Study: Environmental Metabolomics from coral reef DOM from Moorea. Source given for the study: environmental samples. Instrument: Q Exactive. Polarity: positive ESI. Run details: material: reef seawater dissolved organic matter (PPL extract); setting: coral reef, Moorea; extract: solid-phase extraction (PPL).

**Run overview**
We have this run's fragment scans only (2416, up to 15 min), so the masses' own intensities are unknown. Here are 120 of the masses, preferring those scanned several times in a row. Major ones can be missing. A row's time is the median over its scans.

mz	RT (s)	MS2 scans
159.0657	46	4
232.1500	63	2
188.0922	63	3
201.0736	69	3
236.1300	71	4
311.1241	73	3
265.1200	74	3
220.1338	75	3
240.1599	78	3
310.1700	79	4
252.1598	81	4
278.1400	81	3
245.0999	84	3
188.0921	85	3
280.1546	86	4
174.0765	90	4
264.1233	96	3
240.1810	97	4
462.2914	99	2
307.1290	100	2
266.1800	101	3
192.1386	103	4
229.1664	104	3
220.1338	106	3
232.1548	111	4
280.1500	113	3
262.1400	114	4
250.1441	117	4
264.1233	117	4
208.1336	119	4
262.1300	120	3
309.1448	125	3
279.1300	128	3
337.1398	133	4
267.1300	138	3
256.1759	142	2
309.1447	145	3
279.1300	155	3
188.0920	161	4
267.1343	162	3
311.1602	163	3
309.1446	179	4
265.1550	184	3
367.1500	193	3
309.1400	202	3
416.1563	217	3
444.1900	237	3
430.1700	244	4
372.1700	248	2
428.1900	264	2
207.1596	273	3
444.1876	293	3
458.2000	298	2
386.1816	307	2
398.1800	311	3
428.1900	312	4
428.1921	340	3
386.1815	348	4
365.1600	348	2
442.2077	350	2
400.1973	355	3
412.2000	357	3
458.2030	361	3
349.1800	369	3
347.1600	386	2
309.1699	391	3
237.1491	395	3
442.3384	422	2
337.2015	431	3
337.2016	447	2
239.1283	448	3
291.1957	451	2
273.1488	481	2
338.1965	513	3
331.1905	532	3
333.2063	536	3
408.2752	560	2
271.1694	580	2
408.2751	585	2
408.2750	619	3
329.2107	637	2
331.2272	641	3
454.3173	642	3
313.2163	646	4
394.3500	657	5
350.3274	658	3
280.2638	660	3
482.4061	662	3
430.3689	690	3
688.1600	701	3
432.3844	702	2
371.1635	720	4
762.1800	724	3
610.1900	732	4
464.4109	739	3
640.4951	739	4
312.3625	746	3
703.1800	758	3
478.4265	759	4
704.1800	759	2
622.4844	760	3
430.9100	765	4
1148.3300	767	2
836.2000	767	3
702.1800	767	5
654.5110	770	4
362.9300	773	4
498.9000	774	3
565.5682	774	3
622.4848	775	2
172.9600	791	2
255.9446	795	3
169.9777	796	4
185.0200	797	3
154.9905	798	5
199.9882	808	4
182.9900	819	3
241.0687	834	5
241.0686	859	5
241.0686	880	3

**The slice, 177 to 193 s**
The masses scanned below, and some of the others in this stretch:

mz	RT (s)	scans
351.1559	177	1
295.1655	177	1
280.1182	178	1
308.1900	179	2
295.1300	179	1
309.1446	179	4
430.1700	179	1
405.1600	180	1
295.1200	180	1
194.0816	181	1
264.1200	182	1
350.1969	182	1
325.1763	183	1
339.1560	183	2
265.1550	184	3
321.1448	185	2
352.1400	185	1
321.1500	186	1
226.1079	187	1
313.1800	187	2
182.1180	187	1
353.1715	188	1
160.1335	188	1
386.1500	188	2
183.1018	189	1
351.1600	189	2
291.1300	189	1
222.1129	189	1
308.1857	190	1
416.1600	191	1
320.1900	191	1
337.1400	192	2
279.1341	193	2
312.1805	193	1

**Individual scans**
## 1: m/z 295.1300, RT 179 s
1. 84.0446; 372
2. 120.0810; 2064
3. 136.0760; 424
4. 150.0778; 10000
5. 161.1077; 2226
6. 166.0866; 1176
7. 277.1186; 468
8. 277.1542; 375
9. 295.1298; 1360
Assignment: [M+H]+ of C14H18N2O5, probably Glutamylphenylalanine, NC(CCC(=O)NC(Cc1ccccc1)C(=O)O)C(=O)O.

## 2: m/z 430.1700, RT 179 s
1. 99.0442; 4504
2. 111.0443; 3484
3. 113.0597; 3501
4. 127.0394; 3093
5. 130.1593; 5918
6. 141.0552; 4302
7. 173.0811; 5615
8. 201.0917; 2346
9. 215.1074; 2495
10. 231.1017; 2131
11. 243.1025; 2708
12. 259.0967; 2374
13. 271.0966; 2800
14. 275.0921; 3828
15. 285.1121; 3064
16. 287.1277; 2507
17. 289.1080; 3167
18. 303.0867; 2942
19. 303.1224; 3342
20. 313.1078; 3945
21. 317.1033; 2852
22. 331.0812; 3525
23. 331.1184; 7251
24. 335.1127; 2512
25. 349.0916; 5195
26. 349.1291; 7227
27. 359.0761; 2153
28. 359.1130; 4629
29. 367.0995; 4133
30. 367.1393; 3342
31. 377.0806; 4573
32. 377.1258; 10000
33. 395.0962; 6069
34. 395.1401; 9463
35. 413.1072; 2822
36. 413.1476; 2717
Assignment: The ion is C19H28NO10+.
Assigned peaks: 99.0442: C5H7O2+; 111.0443: C6H7O2+; 113.0597: C6H9O2+; 127.0394: C6H7O3+; 141.0552: C7H9O3+; 173.0811: C8H13O4+; 201.0917: C13H13O2+; 215.1074: C14H15O2+; 231.1017: C14H15O3+; 271.0966: C16H15O4+; 285.1121: C17H17O4+; 287.1277: C17H19O4+; 289.1080: C16H17O5+; 303.0867: C16H15O6+; 303.1224: C17H19O5+; 313.1078: C18H17O5+; 317.1033: C17H17O6+; 331.0812: C17H15O7+; 331.1184: C18H19O6+; 335.1127: C17H19O7+; 349.0916: C17H17O8+; 349.1291: C18H21O7+; 359.1130: C19H19O7+; 367.1393: C18H23O8+ (loss of CH5NO2)

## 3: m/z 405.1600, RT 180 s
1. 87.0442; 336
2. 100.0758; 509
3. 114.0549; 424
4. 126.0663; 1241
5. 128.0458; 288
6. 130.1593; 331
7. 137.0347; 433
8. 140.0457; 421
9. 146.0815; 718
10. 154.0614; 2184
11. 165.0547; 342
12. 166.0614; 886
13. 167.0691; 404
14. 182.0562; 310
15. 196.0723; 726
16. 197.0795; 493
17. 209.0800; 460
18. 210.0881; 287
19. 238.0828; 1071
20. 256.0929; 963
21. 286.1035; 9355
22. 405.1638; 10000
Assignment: Formula candidates: C19H25N4O4S+ 0.51. Top candidate: [M+H]+ of C19H24N4O4S. If C19H25N4O4S+: fragments: 238.0828 C10H12N3O4+, 196.0723 C8H10N3O3+, 166.0614 C7H8N3O2+, 154.0614 C6H8N3O2+, 146.0815 C6H12NO3+, 140.0457 C5H6N3O2+, 137.0347 C6H5N2O2+, 126.0663 C5H8N3O+, 114.0549 C5H8NO2+, 100.0758 C5H10NO+. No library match.

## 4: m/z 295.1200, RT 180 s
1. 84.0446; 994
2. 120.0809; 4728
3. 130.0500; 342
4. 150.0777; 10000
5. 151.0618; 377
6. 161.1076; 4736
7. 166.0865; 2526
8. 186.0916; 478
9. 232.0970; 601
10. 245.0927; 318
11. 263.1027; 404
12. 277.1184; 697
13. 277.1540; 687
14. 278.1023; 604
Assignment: By mass alone: 161.1076 C10H13N2+, 150.0777 C6H8N5+, 120.0809 C8H10N+, 84.0446 C4H6NO+. Possible markers: 120.0809 (phenylalanine immonium). No formula scored well. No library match.

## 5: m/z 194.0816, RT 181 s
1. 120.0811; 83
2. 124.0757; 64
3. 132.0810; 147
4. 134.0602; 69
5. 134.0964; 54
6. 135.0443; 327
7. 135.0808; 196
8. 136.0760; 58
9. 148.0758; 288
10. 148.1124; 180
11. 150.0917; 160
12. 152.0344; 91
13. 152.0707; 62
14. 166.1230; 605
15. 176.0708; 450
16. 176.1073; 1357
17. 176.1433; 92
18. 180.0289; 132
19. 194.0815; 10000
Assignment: The ion is C10H12NO3+.

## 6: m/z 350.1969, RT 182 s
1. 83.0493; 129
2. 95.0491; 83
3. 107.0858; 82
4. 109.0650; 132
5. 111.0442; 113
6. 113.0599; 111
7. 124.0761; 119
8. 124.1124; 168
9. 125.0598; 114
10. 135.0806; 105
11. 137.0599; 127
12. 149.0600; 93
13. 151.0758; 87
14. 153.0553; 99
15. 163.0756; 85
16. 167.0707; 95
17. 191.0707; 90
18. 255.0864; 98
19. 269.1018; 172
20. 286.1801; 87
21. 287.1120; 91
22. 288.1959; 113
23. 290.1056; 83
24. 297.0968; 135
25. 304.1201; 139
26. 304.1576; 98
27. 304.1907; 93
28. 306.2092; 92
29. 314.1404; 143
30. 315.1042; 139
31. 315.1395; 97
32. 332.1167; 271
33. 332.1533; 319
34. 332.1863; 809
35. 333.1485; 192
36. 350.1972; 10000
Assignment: Tentative composition C19H28NO5+.
Assigned peaks: 83.0493: C5H7O+; 95.0491: C6H7O+; 107.0858: C8H11+; 109.0650: C7H9O+; 111.0442: C6H7O2+; 113.0599: C6H9O2+; 124.0761: C7H10NO+; 124.1124: C8H14N+; 125.0598: C7H9O2+; 135.0806: C9H11O+; 137.0599: C8H9O2+; 149.0600: C9H9O2+; 151.0758: C9H11O2+; 153.0553: C8H9O3+; 163.0756: C10H11O2+; 167.0707: C9H11O3+; 191.0707: C11H11O3+; 286.1801: C18H24NO2+ (loss of CH2O2 + H2O); 288.1959: C18H26NO2+ (loss of CH2O3); 304.1907: C18H26NO3+ (loss of CH2O2); 332.1863: C19H26NO4+ (loss of H2O); 350.1972: C19H28NO5+ precursor

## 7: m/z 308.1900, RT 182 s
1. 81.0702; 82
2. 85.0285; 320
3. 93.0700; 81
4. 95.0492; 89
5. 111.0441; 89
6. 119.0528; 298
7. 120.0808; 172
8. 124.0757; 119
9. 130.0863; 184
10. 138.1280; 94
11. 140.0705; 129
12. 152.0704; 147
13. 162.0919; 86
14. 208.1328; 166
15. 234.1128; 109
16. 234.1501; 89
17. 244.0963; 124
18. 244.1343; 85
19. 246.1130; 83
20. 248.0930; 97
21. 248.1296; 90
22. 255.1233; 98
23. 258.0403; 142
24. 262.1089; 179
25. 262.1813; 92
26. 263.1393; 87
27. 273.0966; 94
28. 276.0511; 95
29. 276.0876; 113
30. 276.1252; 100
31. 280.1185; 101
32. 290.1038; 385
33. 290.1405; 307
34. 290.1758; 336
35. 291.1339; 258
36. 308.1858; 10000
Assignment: By mass alone: 138.1280 C9H16N+, 130.0863 C6H12NO2+, 120.0808 C8H10N+, 95.0492 C6H7O+, 93.0700 C7H9+, 85.0285 C4H5O2+, 81.0702 C6H9+. Possible markers: 120.0808 (phenylalanine immonium). No formula scored well. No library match.

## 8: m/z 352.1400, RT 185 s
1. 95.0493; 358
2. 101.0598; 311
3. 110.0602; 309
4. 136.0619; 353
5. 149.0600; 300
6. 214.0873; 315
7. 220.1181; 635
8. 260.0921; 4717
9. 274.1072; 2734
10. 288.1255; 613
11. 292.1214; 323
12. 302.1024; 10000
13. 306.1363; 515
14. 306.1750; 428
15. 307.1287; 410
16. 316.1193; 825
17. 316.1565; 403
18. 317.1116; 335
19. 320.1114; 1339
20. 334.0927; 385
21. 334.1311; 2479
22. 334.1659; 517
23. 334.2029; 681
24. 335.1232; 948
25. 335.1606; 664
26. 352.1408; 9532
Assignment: Likely formula C17H21NO7 ([M+H]+, ion C17H22NO7+).
Assigned peaks: 220.1181: C9H18NO5+; 260.0921: C14H14NO4+ (loss of C3H8O3); 274.1072: C15H16NO4+ (loss of C2H6O3); 302.1024: C16H16NO5+; 316.1193: C17H18NO5+ (loss of 2 H2O); 352.1408: C17H22NO7+ precursor

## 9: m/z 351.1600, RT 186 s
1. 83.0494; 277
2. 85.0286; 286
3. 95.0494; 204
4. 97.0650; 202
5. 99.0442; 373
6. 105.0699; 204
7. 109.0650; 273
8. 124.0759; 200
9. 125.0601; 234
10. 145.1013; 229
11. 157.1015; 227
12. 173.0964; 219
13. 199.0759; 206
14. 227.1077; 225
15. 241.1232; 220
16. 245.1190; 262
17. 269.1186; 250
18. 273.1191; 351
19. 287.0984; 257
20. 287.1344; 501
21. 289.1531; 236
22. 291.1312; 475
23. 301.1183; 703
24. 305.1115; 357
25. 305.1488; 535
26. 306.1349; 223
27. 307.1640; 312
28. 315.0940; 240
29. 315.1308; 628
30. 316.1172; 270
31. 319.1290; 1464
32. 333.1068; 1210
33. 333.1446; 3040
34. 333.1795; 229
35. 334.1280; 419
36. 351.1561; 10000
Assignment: Reads as calcium adduct ion (CaC16H27N2O4+).

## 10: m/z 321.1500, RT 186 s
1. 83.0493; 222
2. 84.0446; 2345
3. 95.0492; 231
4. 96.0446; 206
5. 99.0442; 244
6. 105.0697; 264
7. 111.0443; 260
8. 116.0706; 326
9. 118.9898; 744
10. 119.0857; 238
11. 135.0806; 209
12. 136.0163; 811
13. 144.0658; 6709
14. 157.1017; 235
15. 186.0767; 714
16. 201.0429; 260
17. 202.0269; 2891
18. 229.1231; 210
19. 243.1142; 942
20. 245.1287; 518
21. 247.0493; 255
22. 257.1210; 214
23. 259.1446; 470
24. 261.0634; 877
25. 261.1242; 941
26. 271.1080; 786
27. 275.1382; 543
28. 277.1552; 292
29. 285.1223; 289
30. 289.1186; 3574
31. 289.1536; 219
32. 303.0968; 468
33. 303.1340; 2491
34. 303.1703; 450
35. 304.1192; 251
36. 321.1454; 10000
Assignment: By mass alone: 144.0658 C6H10NO3+, 84.0446 C4H6NO+. Possible markers: 84.0446 (glutamate or glutamine fragment). No formula scored well. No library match.

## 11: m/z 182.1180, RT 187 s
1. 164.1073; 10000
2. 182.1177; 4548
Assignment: Likely formula C10H15NO2 ([M+H]+, ion C10H16NO2+).
Assigned peaks: 164.1073: C10H14NO+ (loss of H2O); 182.1177: C10H16NO2+ precursor

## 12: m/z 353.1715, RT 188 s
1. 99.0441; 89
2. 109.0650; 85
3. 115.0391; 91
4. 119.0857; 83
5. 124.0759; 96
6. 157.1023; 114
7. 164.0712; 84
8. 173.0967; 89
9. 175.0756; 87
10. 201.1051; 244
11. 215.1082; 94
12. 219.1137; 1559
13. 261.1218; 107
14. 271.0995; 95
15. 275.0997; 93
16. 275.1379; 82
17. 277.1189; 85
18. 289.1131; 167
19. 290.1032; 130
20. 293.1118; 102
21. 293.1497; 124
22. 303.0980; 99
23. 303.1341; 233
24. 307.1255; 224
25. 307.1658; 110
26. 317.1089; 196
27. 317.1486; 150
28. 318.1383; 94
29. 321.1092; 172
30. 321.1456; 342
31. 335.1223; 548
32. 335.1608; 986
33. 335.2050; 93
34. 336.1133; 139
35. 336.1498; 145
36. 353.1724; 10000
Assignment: Precursor loses H2O to 335.1608, CH4O to 321.1456. By mass alone: 124.0759 C7H10NO+, 119.0857 C9H11+, 115.0391 C5H7O3+, 109.0650 C7H9O+, 99.0441 C5H7O2+. No formula scored well. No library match.

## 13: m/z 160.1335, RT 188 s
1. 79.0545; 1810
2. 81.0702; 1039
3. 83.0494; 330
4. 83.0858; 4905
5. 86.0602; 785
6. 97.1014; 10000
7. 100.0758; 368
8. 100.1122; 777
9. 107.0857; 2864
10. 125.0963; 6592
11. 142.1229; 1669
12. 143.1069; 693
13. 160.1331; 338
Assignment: The ion is C8H18NO2+.
Assigned peaks: 79.0545: C6H7+; 81.0702: C6H9+; 83.0858: C6H11+ (loss of C2H7NO2); 86.0602: C4H8NO+ (loss of C4H10O); 97.1014: C7H13+ (loss of CH5NO2); 100.1122: C6H14N+ (loss of C2H4O2); 107.0857: C8H11+ (loss of 2 H2O + NH3); 125.0963: C8H13O+ (loss of H2O + NH3); 142.1229: C8H16NO+ (loss of H2O); 143.1069: C8H15O2+ (loss of NH3); 160.1331: C8H18NO2+ precursor

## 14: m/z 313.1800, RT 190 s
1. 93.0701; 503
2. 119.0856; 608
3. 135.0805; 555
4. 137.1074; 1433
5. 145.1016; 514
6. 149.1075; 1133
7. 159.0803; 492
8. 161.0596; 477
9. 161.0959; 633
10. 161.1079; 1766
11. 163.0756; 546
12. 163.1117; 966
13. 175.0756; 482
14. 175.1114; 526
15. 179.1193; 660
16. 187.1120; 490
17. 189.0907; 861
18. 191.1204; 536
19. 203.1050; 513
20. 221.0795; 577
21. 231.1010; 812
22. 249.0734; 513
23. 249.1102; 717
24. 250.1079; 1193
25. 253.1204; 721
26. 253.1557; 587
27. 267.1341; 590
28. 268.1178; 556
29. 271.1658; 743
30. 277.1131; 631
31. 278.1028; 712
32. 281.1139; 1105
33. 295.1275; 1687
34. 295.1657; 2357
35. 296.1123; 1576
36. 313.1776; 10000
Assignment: By mass alone: 161.1079 C10H13N2+, 149.1075 C9H13N2+, 145.1016 C11H13+, 137.1074 C8H13N2+, 119.0856 C9H11+, 93.0701 C7H9+. No formula scored well. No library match.

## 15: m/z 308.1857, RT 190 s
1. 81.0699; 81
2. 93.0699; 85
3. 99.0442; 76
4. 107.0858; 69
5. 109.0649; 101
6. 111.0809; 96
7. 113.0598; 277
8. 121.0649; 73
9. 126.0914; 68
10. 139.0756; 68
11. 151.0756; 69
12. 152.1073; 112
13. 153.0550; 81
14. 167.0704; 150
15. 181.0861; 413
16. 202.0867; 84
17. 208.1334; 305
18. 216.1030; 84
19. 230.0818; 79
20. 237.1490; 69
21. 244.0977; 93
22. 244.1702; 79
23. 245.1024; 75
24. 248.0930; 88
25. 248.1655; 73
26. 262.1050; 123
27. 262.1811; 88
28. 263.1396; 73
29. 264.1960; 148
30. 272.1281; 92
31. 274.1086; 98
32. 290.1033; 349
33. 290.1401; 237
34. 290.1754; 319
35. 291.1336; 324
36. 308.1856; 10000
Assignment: Reads as metal adduct ion.

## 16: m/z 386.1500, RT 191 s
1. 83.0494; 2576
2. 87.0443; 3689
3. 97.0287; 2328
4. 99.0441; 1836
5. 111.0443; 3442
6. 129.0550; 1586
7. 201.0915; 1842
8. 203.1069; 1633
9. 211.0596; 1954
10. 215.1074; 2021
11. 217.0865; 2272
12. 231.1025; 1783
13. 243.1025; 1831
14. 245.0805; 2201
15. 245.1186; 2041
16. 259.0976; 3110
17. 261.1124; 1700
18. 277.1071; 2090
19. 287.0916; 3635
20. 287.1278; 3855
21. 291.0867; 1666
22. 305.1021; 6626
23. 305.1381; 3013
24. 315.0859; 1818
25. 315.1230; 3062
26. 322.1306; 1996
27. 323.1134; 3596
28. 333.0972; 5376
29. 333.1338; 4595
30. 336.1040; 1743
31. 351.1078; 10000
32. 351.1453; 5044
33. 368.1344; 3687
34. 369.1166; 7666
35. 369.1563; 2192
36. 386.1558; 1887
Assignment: Reads as calcium adduct ion (CaC16H28NO7+).

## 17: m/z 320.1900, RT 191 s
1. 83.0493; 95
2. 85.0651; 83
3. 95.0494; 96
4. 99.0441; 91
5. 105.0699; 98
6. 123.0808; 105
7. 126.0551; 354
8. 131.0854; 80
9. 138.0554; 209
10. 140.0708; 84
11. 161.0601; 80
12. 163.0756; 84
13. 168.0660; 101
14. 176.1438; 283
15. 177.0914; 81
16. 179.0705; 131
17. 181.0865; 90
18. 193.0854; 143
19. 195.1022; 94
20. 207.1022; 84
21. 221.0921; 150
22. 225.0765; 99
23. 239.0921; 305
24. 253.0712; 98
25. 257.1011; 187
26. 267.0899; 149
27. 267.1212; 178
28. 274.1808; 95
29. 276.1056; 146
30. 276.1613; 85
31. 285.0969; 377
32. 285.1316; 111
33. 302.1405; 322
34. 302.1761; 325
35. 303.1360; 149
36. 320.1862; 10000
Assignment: By mass alone: 131.0854 C10H11+, 105.0699 C8H9+, 99.0441 C5H7O2+, 95.0494 C6H7O+, 85.0651 C5H9O+, 83.0493 C5H7O+. No formula scored well. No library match.

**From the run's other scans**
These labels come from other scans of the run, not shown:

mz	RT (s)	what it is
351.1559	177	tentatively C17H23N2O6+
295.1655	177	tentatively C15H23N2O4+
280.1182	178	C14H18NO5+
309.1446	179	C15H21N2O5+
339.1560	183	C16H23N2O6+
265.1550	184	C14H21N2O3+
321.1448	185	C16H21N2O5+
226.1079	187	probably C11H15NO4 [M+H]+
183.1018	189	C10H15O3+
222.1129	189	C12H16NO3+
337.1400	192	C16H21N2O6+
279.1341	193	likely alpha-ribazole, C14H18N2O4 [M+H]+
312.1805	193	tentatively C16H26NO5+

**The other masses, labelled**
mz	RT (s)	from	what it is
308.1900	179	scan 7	no label
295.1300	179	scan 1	likely Glutamylphenylalanine, C14H18N2O5 [M+H]+
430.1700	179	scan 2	C19H28NO10+
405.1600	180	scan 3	no label
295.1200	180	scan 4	no label
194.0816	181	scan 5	probably C10H12NO3+
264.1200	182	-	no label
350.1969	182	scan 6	tentatively C19H28NO5+
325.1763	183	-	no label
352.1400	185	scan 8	probably C17H21NO7 [M+H]+
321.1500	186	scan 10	no label
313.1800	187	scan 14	no label
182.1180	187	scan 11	probably C10H15NO2 [M+H]+
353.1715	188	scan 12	no label
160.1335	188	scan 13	C8H18NO2+
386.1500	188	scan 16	probably a calcium adduct ion
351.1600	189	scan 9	probably a calcium adduct ion
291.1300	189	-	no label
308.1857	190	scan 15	probably a metal adduct ion
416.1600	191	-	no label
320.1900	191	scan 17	no label